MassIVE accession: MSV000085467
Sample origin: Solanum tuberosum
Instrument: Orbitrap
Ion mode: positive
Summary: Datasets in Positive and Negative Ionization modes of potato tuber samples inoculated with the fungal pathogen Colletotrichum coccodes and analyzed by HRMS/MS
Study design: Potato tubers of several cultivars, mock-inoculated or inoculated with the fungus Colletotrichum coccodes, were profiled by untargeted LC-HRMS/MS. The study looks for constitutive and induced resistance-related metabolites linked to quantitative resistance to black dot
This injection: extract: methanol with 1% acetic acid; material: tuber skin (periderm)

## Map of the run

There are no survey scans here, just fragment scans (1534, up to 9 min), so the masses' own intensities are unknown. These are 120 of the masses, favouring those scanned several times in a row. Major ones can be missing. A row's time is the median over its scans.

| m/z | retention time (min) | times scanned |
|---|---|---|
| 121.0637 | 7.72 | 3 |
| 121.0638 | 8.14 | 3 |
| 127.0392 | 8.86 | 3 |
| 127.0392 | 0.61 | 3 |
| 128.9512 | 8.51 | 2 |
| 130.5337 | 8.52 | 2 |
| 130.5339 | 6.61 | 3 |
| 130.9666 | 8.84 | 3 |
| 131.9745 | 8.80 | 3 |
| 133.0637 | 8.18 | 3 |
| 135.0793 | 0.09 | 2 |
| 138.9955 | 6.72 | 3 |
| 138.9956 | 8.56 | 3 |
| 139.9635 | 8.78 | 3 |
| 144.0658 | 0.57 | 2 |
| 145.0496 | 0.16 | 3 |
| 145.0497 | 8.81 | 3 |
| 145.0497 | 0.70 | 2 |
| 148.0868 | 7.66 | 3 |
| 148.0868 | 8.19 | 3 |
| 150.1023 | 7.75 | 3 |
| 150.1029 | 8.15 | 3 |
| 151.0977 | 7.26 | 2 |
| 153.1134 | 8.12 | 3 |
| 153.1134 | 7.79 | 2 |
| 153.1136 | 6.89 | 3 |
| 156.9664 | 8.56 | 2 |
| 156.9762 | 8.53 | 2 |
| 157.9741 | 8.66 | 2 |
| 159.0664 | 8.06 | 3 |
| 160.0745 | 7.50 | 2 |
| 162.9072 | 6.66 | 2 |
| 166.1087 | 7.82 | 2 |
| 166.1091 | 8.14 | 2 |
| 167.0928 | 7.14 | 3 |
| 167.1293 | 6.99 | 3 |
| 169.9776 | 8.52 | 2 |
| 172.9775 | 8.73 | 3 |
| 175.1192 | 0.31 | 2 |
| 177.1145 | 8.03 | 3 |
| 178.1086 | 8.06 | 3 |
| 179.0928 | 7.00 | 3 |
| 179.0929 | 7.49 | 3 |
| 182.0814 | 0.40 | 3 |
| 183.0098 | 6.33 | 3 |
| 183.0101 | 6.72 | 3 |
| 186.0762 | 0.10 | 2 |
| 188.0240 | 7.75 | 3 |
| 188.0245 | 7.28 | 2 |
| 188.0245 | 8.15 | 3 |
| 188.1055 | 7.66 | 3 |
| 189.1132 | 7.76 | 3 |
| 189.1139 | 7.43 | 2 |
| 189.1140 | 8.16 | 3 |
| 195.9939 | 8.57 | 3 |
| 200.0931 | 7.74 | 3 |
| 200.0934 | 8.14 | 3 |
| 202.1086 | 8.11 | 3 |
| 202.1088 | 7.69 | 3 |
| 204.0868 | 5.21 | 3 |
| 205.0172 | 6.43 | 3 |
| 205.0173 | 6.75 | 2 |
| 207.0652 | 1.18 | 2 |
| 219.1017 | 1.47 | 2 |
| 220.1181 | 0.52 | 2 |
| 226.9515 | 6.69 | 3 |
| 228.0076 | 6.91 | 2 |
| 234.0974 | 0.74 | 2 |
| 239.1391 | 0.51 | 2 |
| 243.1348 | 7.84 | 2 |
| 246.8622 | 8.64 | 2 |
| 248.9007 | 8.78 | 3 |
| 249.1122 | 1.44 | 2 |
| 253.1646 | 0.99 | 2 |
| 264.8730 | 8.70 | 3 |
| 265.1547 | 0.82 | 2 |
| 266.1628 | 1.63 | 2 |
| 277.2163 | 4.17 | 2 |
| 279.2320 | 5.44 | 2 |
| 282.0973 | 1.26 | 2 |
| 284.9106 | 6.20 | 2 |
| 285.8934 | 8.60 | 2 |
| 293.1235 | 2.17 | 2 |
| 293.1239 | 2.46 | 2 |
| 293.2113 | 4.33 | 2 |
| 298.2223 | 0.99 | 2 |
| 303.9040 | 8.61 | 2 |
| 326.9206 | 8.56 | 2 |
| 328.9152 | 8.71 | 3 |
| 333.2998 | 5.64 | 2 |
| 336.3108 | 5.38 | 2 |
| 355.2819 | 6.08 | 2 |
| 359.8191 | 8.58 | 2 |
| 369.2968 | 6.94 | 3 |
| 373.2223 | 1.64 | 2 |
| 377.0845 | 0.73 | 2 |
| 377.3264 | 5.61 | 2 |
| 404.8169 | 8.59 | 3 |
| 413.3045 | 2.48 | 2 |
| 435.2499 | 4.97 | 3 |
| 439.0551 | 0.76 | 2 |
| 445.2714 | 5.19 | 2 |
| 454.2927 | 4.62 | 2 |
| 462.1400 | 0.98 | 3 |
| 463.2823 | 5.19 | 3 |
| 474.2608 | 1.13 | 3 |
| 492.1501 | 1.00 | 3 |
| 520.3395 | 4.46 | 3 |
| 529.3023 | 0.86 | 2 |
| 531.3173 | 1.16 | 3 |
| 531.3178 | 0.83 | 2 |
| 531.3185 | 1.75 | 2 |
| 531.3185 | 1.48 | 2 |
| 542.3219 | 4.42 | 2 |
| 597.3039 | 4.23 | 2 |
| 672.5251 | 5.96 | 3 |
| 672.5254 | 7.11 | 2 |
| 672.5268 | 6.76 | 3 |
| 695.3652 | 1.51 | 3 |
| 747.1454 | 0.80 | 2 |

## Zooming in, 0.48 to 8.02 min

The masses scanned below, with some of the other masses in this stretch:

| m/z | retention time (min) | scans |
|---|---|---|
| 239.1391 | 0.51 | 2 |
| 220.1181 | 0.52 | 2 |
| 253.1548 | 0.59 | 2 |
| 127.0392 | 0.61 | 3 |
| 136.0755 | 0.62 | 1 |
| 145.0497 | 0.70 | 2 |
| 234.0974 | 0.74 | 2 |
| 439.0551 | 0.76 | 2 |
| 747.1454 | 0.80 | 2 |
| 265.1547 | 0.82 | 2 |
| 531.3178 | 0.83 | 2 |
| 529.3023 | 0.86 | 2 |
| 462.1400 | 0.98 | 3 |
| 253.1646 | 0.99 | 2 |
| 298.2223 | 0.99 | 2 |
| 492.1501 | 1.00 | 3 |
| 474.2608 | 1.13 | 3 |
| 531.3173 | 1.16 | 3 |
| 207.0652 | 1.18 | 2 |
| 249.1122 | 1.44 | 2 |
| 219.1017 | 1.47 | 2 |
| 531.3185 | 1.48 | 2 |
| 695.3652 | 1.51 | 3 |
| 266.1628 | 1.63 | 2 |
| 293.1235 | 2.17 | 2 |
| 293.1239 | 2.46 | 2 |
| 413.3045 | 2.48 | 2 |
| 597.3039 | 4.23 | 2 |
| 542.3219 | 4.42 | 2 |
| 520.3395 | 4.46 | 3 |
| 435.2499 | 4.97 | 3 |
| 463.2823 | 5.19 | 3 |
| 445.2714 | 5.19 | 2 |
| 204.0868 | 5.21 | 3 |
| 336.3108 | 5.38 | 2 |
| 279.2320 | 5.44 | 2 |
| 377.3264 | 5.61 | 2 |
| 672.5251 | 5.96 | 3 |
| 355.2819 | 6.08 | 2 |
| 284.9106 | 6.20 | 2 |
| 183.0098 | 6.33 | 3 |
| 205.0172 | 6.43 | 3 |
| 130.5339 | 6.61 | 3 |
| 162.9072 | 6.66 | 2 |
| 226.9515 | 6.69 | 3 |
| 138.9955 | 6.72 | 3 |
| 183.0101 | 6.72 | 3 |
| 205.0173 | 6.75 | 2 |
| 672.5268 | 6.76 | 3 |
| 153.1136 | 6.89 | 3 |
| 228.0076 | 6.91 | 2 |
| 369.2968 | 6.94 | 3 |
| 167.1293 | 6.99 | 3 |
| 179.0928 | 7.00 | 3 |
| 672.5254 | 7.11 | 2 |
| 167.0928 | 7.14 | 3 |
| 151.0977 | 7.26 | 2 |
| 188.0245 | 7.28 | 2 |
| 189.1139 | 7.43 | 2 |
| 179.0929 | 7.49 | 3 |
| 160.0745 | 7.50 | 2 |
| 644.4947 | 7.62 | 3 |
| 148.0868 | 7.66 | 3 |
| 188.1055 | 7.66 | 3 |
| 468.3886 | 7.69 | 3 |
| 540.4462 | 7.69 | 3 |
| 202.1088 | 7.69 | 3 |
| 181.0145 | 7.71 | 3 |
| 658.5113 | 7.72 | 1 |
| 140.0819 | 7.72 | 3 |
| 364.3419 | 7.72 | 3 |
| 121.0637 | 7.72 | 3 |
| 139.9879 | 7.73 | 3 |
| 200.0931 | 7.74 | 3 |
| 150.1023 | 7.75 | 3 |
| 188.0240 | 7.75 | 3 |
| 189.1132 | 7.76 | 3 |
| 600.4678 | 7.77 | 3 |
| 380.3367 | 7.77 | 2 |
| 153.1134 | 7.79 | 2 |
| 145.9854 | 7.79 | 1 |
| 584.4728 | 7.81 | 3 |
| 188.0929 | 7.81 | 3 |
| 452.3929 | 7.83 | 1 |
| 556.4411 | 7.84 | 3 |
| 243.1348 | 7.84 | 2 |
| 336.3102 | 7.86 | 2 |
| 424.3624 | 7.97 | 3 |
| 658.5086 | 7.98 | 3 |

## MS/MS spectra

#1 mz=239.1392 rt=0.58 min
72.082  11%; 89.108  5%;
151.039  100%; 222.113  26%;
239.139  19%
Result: Ion C12H19N2O3+, likely [M+H]+ of C12H18N2O3; structure open. Confidence 1.00.
Peaks:
- m/z 239.139 C12H19N2O3+ precursor
- m/z 222.113 C12H16NO3+ loss of NH3
- m/z 151.039 C8H7O3+ loss of C4H12N2
- m/z 89.108 C4H13N2+
- m/z 72.082 C4H10N+
Chance of each structure for C12H18N2O3 [M+H]+:
- COc1cc(C(=O)NCCCCN)ccc1O (in silico) (21%)
- not listed (79%)

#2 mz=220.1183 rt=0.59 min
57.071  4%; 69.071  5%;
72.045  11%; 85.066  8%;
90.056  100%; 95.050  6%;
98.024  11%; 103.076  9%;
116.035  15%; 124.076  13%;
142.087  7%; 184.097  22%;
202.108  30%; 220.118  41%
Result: Level 2: pantothenic acid | C9H17NO5 | [M+H]+ | CC(C)(CO)C(O)C(=O)NCCC(=O)O. Compound class: Organooxygen compounds.
Peaks:
- m/z 220.118 C9H18NO5+ precursor
- m/z 202.108 C9H16NO4+ loss of H2O
- m/z 184.097 C9H14NO3+ loss of 2 H2O
- m/z 142.087 C7H12NO2+ loss of C2H6O3
- m/z 124.076 C7H10NO+
- m/z 116.035 C4H6NO3+ (*C(=O)NCCC(=O)O)
- m/z 103.076 C5H11O2+ (*C(O)C(C)(C)CO)
- m/z 98.024 C4H4NO2+
- m/z 95.050 C6H7O+
- m/z 90.056 C3H8NO2+
- m/z 85.066 C5H9O+
- m/z 72.045 C3H6NO+
- m/z 69.071 C5H9+
- m/z 57.071 C4H9+

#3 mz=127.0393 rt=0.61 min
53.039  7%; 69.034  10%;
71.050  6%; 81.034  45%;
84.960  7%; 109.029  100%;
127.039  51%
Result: Ion formula C6H7O3+; adduct and structure open. Confidence 1.00.
Peaks:
- m/z 127.039 C6H7O3+ precursor
- m/z 109.029 C6H5O2+ loss of H2O
- m/z 81.034 C5H5O+ loss of CH2O2
- m/z 71.050 C4H7O+ loss of C2O2
- m/z 69.034 C4H5O+ loss of C2H2O2
- m/z 53.039 C4H5+ loss of C2H2O3

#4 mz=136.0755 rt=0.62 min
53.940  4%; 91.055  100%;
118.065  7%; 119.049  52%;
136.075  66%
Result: Ion formula C8H10NO+; adduct and structure open. Possibly formed in the source. Confidence 1.00.
Peaks:
- m/z 136.075 C8H10NO+ precursor
- m/z 119.049 C8H7O+ loss of NH3
- m/z 118.065 C8H8N+ loss of H2O
- m/z 91.055 C7H7+ loss of CH3NO

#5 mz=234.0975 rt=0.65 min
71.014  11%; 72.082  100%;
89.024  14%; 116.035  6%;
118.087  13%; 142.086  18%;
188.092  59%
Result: Ion C9H16NO6+, likely [M+H]+ of C9H15NO6; structure open. Confidence 1.00. Likely class: Carboxylic acids and derivatives.
Peaks:
- m/z 188.092 C8H14NO4+ loss of CH2O2
- m/z 142.086 C7H12NO2+ loss of C2H4O4
- m/z 118.087 C5H12NO2+
- m/z 116.035 C4H6NO3+
- m/z 89.024 C3H5O3+
- m/z 72.082 C4H10N+
- m/z 71.014 C3H3O2+
Chance of each structure for C9H15NO6 [M+H]+:
- CC(C)C(NC(=O)CC(O)C(=O)O)C(=O)O (45%)
- CC(C)C(NC(=O)C(O)CC(=O)O)C(=O)O (26%)
- not listed (29%)

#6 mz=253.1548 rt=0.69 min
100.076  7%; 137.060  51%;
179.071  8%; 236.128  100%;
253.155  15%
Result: Ion C13H21N2O3+, likely [M+H]+ of C13H20N2O3; structure open. Confidence 0.99. Likely class: Phenols.
Peaks:
- m/z 253.155 C13H21N2O3+ precursor
- m/z 236.128 C13H18NO3+ loss of NH3
- m/z 179.071 C10H11O3+ loss of C3H10N2
- m/z 137.060 C8H9O2+
- m/z 100.076 C5H10NO+
Chance of each structure for C13H20N2O3 [M+H]+:
- COc1cc(CCC(=O)NCCCN)ccc1O (in silico) (22%)
- not listed (78%)

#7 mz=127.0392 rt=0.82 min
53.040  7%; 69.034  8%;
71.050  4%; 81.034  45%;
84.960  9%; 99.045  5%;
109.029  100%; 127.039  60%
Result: Ion formula C6H7O3+; adduct and structure open. Confidence 1.00.
Peaks:
- m/z 127.039 C6H7O3+ precursor
- m/z 109.029 C6H5O2+ loss of H2O
- m/z 99.045 C5H7O2+ loss of CO
- m/z 81.034 C5H5O+ loss of CH2O2
- m/z 71.050 C4H7O+ loss of C2O2
- m/z 69.034 C4H5O+ loss of C2H2O2
- m/z 53.040 C4H5+ loss of C2H2O3

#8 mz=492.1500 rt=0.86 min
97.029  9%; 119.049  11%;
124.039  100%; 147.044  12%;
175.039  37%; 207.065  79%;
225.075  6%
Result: Ion formula C23H26NO11+; adduct and structure open. Confidence 0.98. Likely class: Cinnamic acids and derivatives.
Peaks:
- m/z 207.065 C11H11O4+
- m/z 175.039 C10H7O3+
- m/z 147.044 C9H7O2+
- m/z 124.039 C6H6NO2+
- m/z 119.049 C8H7O+
- m/z 97.029 C5H5O2+

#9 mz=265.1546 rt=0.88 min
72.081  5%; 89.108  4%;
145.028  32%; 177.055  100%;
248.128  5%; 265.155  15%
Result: [M+H]+, C14H20N2O3, COc1cc(C=CC(=O)NCCCCN)ccc1O, Feruloylputrescine [level 2]. Class: Phenylpropanoids and polyketides > Cinnamic acids and derivatives.
Peaks:
- m/z 265.155 C14H21N2O3+ precursor
- m/z 248.128 C14H18NO3+ loss of NH3
- m/z 177.055 C10H9O3+ feruloyl acylium
- m/z 145.028 C9H5O2+
- m/z 89.108 C4H13N2+ (*NCCCCN)
- m/z 72.081 C4H10N+ (*CCCCN)

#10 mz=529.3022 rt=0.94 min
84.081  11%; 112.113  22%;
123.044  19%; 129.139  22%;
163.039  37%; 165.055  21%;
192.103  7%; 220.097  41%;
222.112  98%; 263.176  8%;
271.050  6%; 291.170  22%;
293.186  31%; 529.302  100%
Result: Ion C28H41N4O6+, likely [M+H]+ of C28H40N4O6; structure open. Confidence 0.99. Likely class: Phenols.
Peaks:
- m/z 529.302 C28H41N4O6+ precursor
- m/z 293.186 C16H25N2O3+
- m/z 263.176 C15H23N2O2+
- m/z 222.112 C12H16NO3+
- m/z 220.097 C12H14NO3+
- m/z 192.103 C11H14NO2+
- m/z 165.055 C9H9O3+
- m/z 163.039 C9H7O3+
- m/z 129.139 C7H17N2+
- m/z 123.044 C7H7O2+
- m/z 112.113 C7H14N+
- m/z 84.081 C5H10N+

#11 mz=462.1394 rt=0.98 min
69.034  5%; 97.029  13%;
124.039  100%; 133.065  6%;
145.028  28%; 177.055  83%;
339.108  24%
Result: Ion C22H24NO10+, likely [M+H]+ of C22H23NO10; structure open. Confidence 0.94. Likely class: Cinnamic acids and derivatives.
Peaks:
- m/z 339.108 C16H19O8+
- m/z 177.055 C10H9O3+
- m/z 145.028 C9H5O2+
- m/z 133.065 C9H9O+
- m/z 124.039 C6H6NO2+
- m/z 97.029 C5H5O2+
- m/z 69.034 C4H5O+
Chance of each structure for C22H23NO10 [M+H]+:
- COc1cc(C=CC(=O)OCC2OC(OC(=O)c3cccnc3)C(O)C(O)C2O)ccc1O (in silico) (10%)
- COc1cc(C=CC(=O)OCC2OC([n+]3cccc(C(=O)[O-])c3)C(O)C(O)C2O)ccc1O (in silico) (6%)
- not listed (84%)

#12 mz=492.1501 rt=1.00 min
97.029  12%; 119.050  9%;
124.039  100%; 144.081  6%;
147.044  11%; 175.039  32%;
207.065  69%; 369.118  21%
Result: Ion formula C23H26NO11+; adduct and structure open. Confidence 0.98. Likely class: Cinnamic acids and derivatives.
Peaks:
- m/z 369.118 C17H21O9+
- m/z 207.065 C11H11O4+
- m/z 175.039 C10H7O3+
- m/z 147.044 C9H7O2+
- m/z 144.081 C10H10N+
- m/z 124.039 C6H6NO2+
- m/z 119.050 C8H7O+
- m/z 97.029 C5H5O2+

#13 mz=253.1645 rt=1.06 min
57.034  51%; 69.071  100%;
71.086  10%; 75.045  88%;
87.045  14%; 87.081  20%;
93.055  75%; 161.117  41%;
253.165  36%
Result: Ion C11H25O6+, likely [M+H]+ of C11H24O6; structure open. Confidence 0.99. Likely class: Glycerolipids.
Peaks:
- m/z 253.165 C11H25O6+ precursor
- m/z 161.117 C8H17O3+ loss of C3H8O3
- m/z 93.055 C3H9O3+
- m/z 87.081 C5H11O+
- m/z 87.045 C4H7O2+
- m/z 75.045 C3H7O2+
- m/z 71.086 C5H11+
- m/z 69.071 C5H9+
- m/z 57.034 C3H5O+
Chance of each structure for C11H24O6 [M+H]+:
- CC(C)(COCC(O)CO)COCC(O)CO (18%)
- 3-[5-(2,3-dihydroxypropoxy)pentoxy]propane-1,2-diol, OCC(O)COCCCCCOCC(O)CO (13%)
- 3-[2-(2,3-dihydroxypropoxymethyl)butoxy]propane-1,2-diol, CCC(COCC(O)CO)COCC(O)CO (7%)
- not listed (62%)

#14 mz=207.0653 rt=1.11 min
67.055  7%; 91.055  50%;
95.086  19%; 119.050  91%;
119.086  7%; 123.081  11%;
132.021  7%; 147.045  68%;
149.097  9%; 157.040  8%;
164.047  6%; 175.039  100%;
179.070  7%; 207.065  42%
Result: Ion formula C11H11O4+; adduct and structure open. Confidence 1.00. Likely class: Cinnamic acids and derivatives.
Peaks:
- m/z 207.065 C11H11O4+ precursor
- m/z 179.070 C10H11O3+ loss of CO
- m/z 175.039 C10H7O3+ loss of CH4O
- m/z 147.045 C9H7O2+ loss of C2H4O2
- m/z 123.081 C8H11O+ loss of C3O3
- m/z 119.086 C9H11+ loss of C2O4
- m/z 119.050 C8H7O+ loss of C3H4O3
- m/z 91.055 C7H7+
- m/z 67.055 C5H7+

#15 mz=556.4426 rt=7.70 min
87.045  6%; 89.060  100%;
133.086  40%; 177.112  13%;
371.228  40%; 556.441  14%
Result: Likely Octaethylene glycol monododecyl ether, CCCCCCCCCCCCOCCOCCOCCOCCOCCOCCOCCOCCO or a close isomer (C28H58O9, [M+NH4]+). Confidence 0.74. Likely class: Organooxygen compounds.
Peaks:
- m/z 556.441 C28H62NO9+ precursor
- m/z 371.228 C16H35O9+
- m/z 177.112 C8H17O4+
- m/z 133.086 C6H13O3+
- m/z 89.060 C4H9O2+
- m/z 87.045 C4H7O2+

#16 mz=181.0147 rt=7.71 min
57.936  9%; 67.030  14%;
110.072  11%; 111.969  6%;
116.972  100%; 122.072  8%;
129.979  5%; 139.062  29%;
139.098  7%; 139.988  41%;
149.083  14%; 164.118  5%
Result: Probably not a sample metabolite as such: nickel adduct ion, NiC6H9N3+. Confidence 0.63.

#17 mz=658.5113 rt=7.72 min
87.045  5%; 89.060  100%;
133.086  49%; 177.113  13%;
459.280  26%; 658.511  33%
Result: Ion C33H72NO11+, likely [M+NH4]+ of C33H68O11; structure open. Confidence 0.78. Likely class: Organooxygen compounds.
Peaks:
- m/z 658.511 C33H72NO11+ precursor
- m/z 459.280 C20H43O11+
- m/z 177.113 C8H17O4+
- m/z 133.086 C6H13O3+
- m/z 89.060 C4H9O2+
- m/z 87.045 C4H7O2+
Chance of each structure for C33H68O11 [M+NH4]+:
- C13-Alcohol-10-ethoxylate, CCCCCCCCCCCCCOCCOCCOCCOCCOCCOCCOCCOCCOCCOCCO (23%)
- CCCCCCCCCCCC(C)OCCOCCOCCOCCOCCOCCOCCOCCOCCOCCO (20%)
- CC(C)CCCCCCCCCCOCCOCCOCCOCCOCCOCCOCCOCCOCCOCCO (5%)
- not listed (52%)

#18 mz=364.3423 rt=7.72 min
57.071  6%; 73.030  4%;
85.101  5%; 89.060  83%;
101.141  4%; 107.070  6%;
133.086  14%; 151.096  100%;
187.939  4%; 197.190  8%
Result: Tentatively 2-[2-(2-tetradecoxyethoxy)ethoxy]ethanol, CCCCCCCCCCCCCCOCCOCCOCCO or a related isomer (C20H42O4, [M+NH4]+). Confidence 0.59. Likely class: Organooxygen compounds.
Peaks:
- m/z 197.190 C13H25O+
- m/z 151.096 C6H15O4+
- m/z 107.070 C4H11O3+
- m/z 85.101 C6H13+
- m/z 73.030 C3H5O2+
- m/z 57.071 C4H9+

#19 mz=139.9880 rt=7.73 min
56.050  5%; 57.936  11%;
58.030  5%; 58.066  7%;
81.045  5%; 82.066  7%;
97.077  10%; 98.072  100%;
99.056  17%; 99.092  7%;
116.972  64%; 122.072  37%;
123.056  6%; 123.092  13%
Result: Formula: undetermined. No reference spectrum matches.

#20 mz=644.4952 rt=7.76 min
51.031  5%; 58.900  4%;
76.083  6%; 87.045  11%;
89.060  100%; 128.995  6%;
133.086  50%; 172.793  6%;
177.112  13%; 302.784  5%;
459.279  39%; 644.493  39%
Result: Best ion formula, uncertain: C32H70NO11+. The call may need more than this one scan. Confidence 0.66.
Peaks:
- m/z 644.493 C32H70NO11+ precursor
- m/z 177.112 C8H17O4+
- m/z 133.086 C6H13O3+
- m/z 89.060 C4H9O2+
- m/z 87.045 C4H7O2+
Chance of each structure for C32H66O11 [M+NH4]+:
- CCCCCCCCCCCCOCCOCCOCCOCCOCCOCCOCCOCCOCCOCCO (36%)
- not listed (64%)

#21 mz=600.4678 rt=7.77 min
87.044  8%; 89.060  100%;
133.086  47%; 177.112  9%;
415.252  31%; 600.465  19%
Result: Likely Polidocanol, CCCCCCCCCCCCOCCOCCOCCOCCOCCOCCOCCOCCOCCO or a close isomer (C30H62O10, [M+NH4]+). Confidence 0.84. Likely class: Organooxygen compounds.
Peaks:
- m/z 600.465 C30H66NO10+ precursor
- m/z 177.112 C8H17O4+
- m/z 133.086 C6H13O3+
- m/z 89.060 C4H9O2+
- m/z 87.044 C4H7O2+

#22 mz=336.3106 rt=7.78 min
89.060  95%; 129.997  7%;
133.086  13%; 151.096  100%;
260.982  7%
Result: Tentatively Triethylene Glycol Monododecyl Ether, CCCCCCCCCCCCOCCOCCOCCO or a related isomer (C18H38O4, [M+NH4]+). Confidence 0.53. Likely class: Organooxygen compounds.
Peaks:
- m/z 151.096 C6H15O4+
Chance of each structure for C18H38O4 [M+NH4]+:
- Triethylene Glycol Monododecyl Ether, CCCCCCCCCCCCOCCOCCOCCO (39%)
- 2-[2-(2-dodecan-5-yloxyethoxy)ethoxy]ethanol, CCCCCCCC(CCCC)OCCOCCOCCO (3%)
- not listed (58%)

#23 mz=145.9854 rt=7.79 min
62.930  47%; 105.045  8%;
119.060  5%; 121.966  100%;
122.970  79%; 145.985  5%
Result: Likely inorganic or metal-containing ion. Confidence 0.80.

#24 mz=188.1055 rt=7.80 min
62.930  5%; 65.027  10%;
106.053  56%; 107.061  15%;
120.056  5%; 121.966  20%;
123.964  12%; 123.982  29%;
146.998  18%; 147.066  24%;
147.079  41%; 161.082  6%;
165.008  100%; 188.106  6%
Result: Fragments with one fitting formula: 120.056 C6H6N3+. Formula: undetermined. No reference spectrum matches.

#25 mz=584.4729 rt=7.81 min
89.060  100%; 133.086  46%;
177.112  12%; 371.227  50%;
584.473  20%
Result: Tentatively CCCCCCCCCCCCCCOCCOCCOCCOCCOCCOCCOCCOCCO or a related isomer (C30H62O9, [M+NH4]+). Confidence 0.59. Likely class: Organooxygen compounds.
Peaks:
- m/z 584.473 C30H66NO9+ precursor
- m/z 371.227 C16H35O9+
- m/z 177.112 C8H17O4+
- m/z 133.086 C6H13O3+
- m/z 89.060 C4H9O2+

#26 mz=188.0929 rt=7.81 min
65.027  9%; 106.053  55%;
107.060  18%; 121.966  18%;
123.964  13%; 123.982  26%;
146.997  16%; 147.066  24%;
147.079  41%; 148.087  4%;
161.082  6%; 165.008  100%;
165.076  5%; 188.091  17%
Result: Ion formula C9H10N5+; adduct and structure open. This scan alone may not settle the call. Some main peaks are unassigned, so the spectrum may be mixed.

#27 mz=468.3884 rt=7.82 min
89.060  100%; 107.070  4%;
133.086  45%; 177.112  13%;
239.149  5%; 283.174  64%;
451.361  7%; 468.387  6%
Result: Ion C24H54NO7+, likely [M+NH4]+ of C24H50O7; structure open. Confidence 0.84. Likely class: Organooxygen compounds.
Peaks:
- m/z 468.387 C24H54NO7+ precursor
- m/z 239.149 C10H23O6+
- m/z 107.070 C4H11O3+
Chance of each structure for C24H50O7 [M+NH4]+:
- Hexaethylene glycol monododecyl ether, CCCCCCCCCCCCOCCOCCOCCOCCOCCOCCO (38%)
- CCCCCCCCCCC(C)OCCOCCOCCOCCOCCOCCO (in silico) (5%)
- not listed (57%)

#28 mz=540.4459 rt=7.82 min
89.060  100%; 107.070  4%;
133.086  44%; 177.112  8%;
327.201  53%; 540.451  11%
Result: Tentatively CCCCCCCCCCCCCCOCCOCCOCCOCCOCCOCCOCCO or a related isomer (C28H58O8, [M+NH4]+). Confidence 0.61. Likely class: Organooxygen compounds.
Peaks:
- m/z 540.451 C28H62NO8+ precursor
- m/z 107.070 C4H11O3+

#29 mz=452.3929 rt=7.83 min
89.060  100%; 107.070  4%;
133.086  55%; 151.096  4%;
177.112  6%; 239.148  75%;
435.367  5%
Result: Likely CCCCCCCCCCCCCCOCCOCCOCCOCCOCCO or a close isomer (C24H50O6, [M+NH4]+). Confidence 0.75. Likely class: Organooxygen compounds.
Peaks:
- m/z 435.367 C24H51O6+ loss of NH3
- m/z 151.096 C6H15O4+
- m/z 107.070 C4H11O3+

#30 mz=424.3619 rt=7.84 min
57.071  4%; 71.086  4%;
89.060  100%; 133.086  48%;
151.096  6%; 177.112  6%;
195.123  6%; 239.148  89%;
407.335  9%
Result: Likely Laureth-5, CCCCCCCCCCCCOCCOCCOCCOCCOCCO or a close isomer (C22H46O6, [M+NH4]+). Confidence 0.77. Likely class: Organooxygen compounds.
Peaks:
- m/z 195.123 C8H19O5+
- m/z 151.096 C6H15O4+
- m/z 71.086 C5H11+
- m/z 57.071 C4H9+
Chance of each structure for C22H46O6 [M+NH4]+:
- Laureth-5, CCCCCCCCCCCCOCCOCCOCCOCCOCCO (48%)
- CCCCCCCCCCC(C)OCCOCCOCCOCCOCCO (17%)
- CCCCCCCCCC(CC)OCCOCCOCCOCCOCCO (9%)
- CCCCCCCC(CCCC)OCCOCCOCCOCCOCCO (4%)
- not listed (22%)

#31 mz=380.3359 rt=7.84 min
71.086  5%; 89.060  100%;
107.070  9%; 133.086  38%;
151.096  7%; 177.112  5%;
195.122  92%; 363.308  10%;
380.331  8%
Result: Tentatively 3,6,9,12-Tetraoxatetracosan-1-ol, CCCCCCCCCCCCOCCOCCOCCOCCO or a related isomer (C20H42O5, [M+NH4]+). Confidence 0.69. Likely class: Organooxygen compounds.
Peaks:
- m/z 195.122 C8H19O5+
- m/z 107.070 C4H11O3+
- m/z 71.086 C5H11+

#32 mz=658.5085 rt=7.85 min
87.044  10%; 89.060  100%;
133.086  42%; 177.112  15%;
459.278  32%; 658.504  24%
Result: Ion C33H72NO11+, likely [M+NH4]+ of C33H68O11; structure open. Confidence 0.78. Likely class: Organooxygen compounds.
Peaks:
- m/z 658.504 C33H72NO11+ precursor
- m/z 177.112 C8H17O4+
- m/z 133.086 C6H13O3+
- m/z 89.060 C4H9O2+
- m/z 87.044 C4H7O2+
Chance of each structure for C33H68O11 [M+NH4]+:
- C13-Alcohol-10-ethoxylate, CCCCCCCCCCCCCOCCOCCOCCOCCOCCOCCOCCOCCOCCOCCO (23%)
- CCCCCCCCCCCC(C)OCCOCCOCCOCCOCCOCCOCCOCCOCCOCCO (20%)
- CC(C)CCCCCCCCCCOCCOCCOCCOCCOCCOCCOCCOCCOCCOCCO (5%)
- not listed (52%)

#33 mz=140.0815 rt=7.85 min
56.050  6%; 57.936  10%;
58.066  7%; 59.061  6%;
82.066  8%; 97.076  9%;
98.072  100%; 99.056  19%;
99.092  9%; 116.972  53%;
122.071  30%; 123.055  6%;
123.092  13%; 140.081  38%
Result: Ion C6H10N3O+, likely [M+H]+ of C6H9N3O; structure open. Confidence 0.84.
Peaks:
- m/z 140.081 C6H10N3O+ precursor
- m/z 123.055 C6H7N2O+ loss of NH3
- m/z 122.071 C6H8N3+ loss of H2O
- m/z 99.056 C4H7N2O+ loss of C2H3N
- m/z 98.072 C4H8N3+ loss of C2H2O
- m/z 97.076 C5H9N2+ loss of HNCO
- m/z 82.066 C5H8N+ loss of CH2N2O
- m/z 59.061 C2H7N2+ loss of C4H3NO
- m/z 58.066 C3H8N+ loss of C3H2N2O
- m/z 56.050 C3H6N+ loss of C3H4N2O

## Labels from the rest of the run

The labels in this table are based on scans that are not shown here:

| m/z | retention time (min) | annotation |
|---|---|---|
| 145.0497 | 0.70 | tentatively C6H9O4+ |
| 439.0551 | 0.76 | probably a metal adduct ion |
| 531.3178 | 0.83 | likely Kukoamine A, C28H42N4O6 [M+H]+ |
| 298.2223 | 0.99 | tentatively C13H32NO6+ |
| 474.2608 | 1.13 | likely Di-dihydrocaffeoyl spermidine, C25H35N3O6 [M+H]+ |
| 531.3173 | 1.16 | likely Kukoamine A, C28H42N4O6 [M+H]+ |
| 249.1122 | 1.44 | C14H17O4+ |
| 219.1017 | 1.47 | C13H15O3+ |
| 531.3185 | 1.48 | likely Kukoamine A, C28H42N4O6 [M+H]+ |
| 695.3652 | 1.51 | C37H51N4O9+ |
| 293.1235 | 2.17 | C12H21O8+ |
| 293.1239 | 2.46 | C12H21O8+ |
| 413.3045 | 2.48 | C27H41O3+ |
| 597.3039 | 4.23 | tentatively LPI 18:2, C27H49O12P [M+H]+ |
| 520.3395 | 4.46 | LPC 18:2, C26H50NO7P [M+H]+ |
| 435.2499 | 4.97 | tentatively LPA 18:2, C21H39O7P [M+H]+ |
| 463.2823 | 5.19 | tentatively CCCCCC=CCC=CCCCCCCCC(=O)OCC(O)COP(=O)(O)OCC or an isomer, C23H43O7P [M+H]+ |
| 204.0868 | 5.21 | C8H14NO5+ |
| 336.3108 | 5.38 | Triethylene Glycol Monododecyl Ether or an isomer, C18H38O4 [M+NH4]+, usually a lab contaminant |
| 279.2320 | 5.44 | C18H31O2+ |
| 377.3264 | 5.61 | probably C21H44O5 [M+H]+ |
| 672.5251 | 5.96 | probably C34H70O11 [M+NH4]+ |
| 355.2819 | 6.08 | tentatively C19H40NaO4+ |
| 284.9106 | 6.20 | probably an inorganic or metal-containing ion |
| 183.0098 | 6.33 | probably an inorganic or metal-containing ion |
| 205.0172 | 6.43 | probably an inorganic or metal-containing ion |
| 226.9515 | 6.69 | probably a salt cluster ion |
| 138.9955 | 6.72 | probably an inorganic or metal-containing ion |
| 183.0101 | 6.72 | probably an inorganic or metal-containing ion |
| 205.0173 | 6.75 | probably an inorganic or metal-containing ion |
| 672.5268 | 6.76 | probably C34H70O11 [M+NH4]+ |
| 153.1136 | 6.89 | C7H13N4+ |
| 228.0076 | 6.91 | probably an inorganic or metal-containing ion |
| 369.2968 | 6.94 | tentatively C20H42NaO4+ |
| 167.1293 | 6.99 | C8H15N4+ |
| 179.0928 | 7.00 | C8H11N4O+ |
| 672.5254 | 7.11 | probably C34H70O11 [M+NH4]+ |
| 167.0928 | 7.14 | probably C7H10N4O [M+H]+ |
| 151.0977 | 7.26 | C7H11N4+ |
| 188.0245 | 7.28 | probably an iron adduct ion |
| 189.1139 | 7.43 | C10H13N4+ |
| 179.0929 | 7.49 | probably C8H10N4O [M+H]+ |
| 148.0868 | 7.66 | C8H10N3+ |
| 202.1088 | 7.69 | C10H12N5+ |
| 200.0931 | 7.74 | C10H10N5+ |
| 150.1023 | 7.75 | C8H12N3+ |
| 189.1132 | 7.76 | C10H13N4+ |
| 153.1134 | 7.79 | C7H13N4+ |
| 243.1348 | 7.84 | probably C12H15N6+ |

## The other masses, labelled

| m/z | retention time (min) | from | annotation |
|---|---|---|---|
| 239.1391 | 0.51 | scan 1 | probably C12H18N2O3 [M+H]+ |
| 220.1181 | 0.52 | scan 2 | putatively pantothenic acid, C9H17NO5 [M+H]+ |
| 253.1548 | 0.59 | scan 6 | probably C13H20N2O3 [M+H]+ |
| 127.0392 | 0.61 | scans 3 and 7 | C6H7O3+ |
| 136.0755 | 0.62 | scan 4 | C8H10NO+ |
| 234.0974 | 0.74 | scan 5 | probably C9H15NO6 [M+H]+ |
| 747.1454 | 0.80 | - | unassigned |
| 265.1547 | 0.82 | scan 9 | putatively Feruloylputrescine, C14H20N2O3 [M+H]+ |
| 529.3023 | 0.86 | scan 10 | probably C28H40N4O6 [M+H]+ |
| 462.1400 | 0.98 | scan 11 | probably C22H23NO10 [M+H]+ |
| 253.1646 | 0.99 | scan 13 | probably C11H24O6 [M+H]+ |
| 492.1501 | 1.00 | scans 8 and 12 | C23H26NO11+ |
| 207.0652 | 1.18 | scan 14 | C11H11O4+ |
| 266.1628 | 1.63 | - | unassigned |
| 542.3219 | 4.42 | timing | probably [M+Na]+ of the molecule that gives 520.3395 (LPC 18:2) |
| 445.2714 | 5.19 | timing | probably [M+H-H2O]+ of the molecule that gives 463.2823 (tentatively CCCCCC=CCC=CCCCCCCCC(=O)OCC(O)COP(=O)(O)OCC or an isomer) |
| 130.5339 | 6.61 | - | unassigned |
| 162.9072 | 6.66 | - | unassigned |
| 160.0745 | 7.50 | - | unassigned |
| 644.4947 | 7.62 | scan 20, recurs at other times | tentatively C32H70NO11+ (perhaps background, or a peak's tail) |
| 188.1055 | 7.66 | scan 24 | unassigned |
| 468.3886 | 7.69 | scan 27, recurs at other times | probably C24H50O7 [M+NH4]+ (perhaps background, or a peak's tail) |
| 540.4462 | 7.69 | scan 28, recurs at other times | tentatively CCCCCCCCCCCCCCOCCOCCOCCOCCOCCOCCOCCO or an isomer, C28H58O8 [M+NH4]+, usually a lab contaminant (perhaps background, or a peak's tail) |
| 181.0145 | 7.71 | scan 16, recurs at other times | probably a nickel adduct ion (perhaps background, or a peak's tail) |
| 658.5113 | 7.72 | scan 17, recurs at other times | probably C33H68O11 [M+NH4]+ (perhaps background, or a peak's tail) |
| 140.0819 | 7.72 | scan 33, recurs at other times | probably C6H9N3O [M+H]+ (perhaps background, or a peak's tail) |
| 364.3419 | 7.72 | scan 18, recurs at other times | tentatively 2-[2-(2-tetradecoxyethoxy)ethoxy]ethanol or an isomer, C20H42O4 [M+NH4]+, usually a lab contaminant (perhaps background, or a peak's tail) |
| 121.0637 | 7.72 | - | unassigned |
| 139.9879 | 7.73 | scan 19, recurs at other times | unassigned (perhaps background, or a peak's tail) |
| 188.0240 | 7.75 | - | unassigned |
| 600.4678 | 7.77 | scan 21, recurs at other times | likely Polidocanol or an isomer, C30H62O10 [M+NH4]+, usually a lab contaminant (perhaps background, or a peak's tail) |
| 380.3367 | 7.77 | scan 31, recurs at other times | tentatively 3,6,9,12-Tetraoxatetracosan-1-ol or an isomer, C20H42O5 [M+NH4]+, usually a lab contaminant (perhaps background, or a peak's tail) |
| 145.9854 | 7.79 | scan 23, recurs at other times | probably an inorganic or metal-containing ion (perhaps background, or a peak's tail) |
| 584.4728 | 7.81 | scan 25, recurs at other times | tentatively CCCCCCCCCCCCCCOCCOCCOCCOCCOCCOCCOCCOCCO or an isomer, C30H62O9 [M+NH4]+, usually a lab contaminant (perhaps background, or a peak's tail) |
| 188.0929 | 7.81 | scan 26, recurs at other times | probably C9H10N5+ (the spectrum may be mixed) (perhaps background, or a peak's tail) |
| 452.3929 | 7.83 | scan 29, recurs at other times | likely CCCCCCCCCCCCCCOCCOCCOCCOCCOCCO or an isomer, C24H50O6 [M+NH4]+, usually a lab contaminant (perhaps background, or a peak's tail) |
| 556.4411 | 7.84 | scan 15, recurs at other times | likely Octaethylene glycol monododecyl ether or an isomer, C28H58O9 [M+NH4]+, usually a lab contaminant (perhaps background, or a peak's tail) |
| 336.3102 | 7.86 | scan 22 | tentatively Triethylene Glycol Monododecyl Ether or an isomer, C18H38O4 [M+NH4]+, usually a lab contaminant |
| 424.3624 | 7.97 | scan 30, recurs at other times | likely Laureth-5 or an isomer, C22H46O6 [M+NH4]+, usually a lab contaminant (perhaps background, or a peak's tail) |
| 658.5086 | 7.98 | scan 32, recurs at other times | probably C33H68O11 [M+NH4]+ (perhaps background, or a peak's tail) |

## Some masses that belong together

- At 4.46 min, 2 masses probably come from one molecule, LPC 18:2 (C26H50NO7P): 520.3395 [M+H]+ and 542.3219 [M+Na]+.
- At 5.19 min, 2 masses probably come from one molecule, tentatively CCCCCC=CCC=CCCCCCCCC(=O)OCC(O)COP(=O)(O)OCC or an isomer (C23H43O7P): 463.2823 [M+H]+ and 445.2714 [M+H-H2O]+.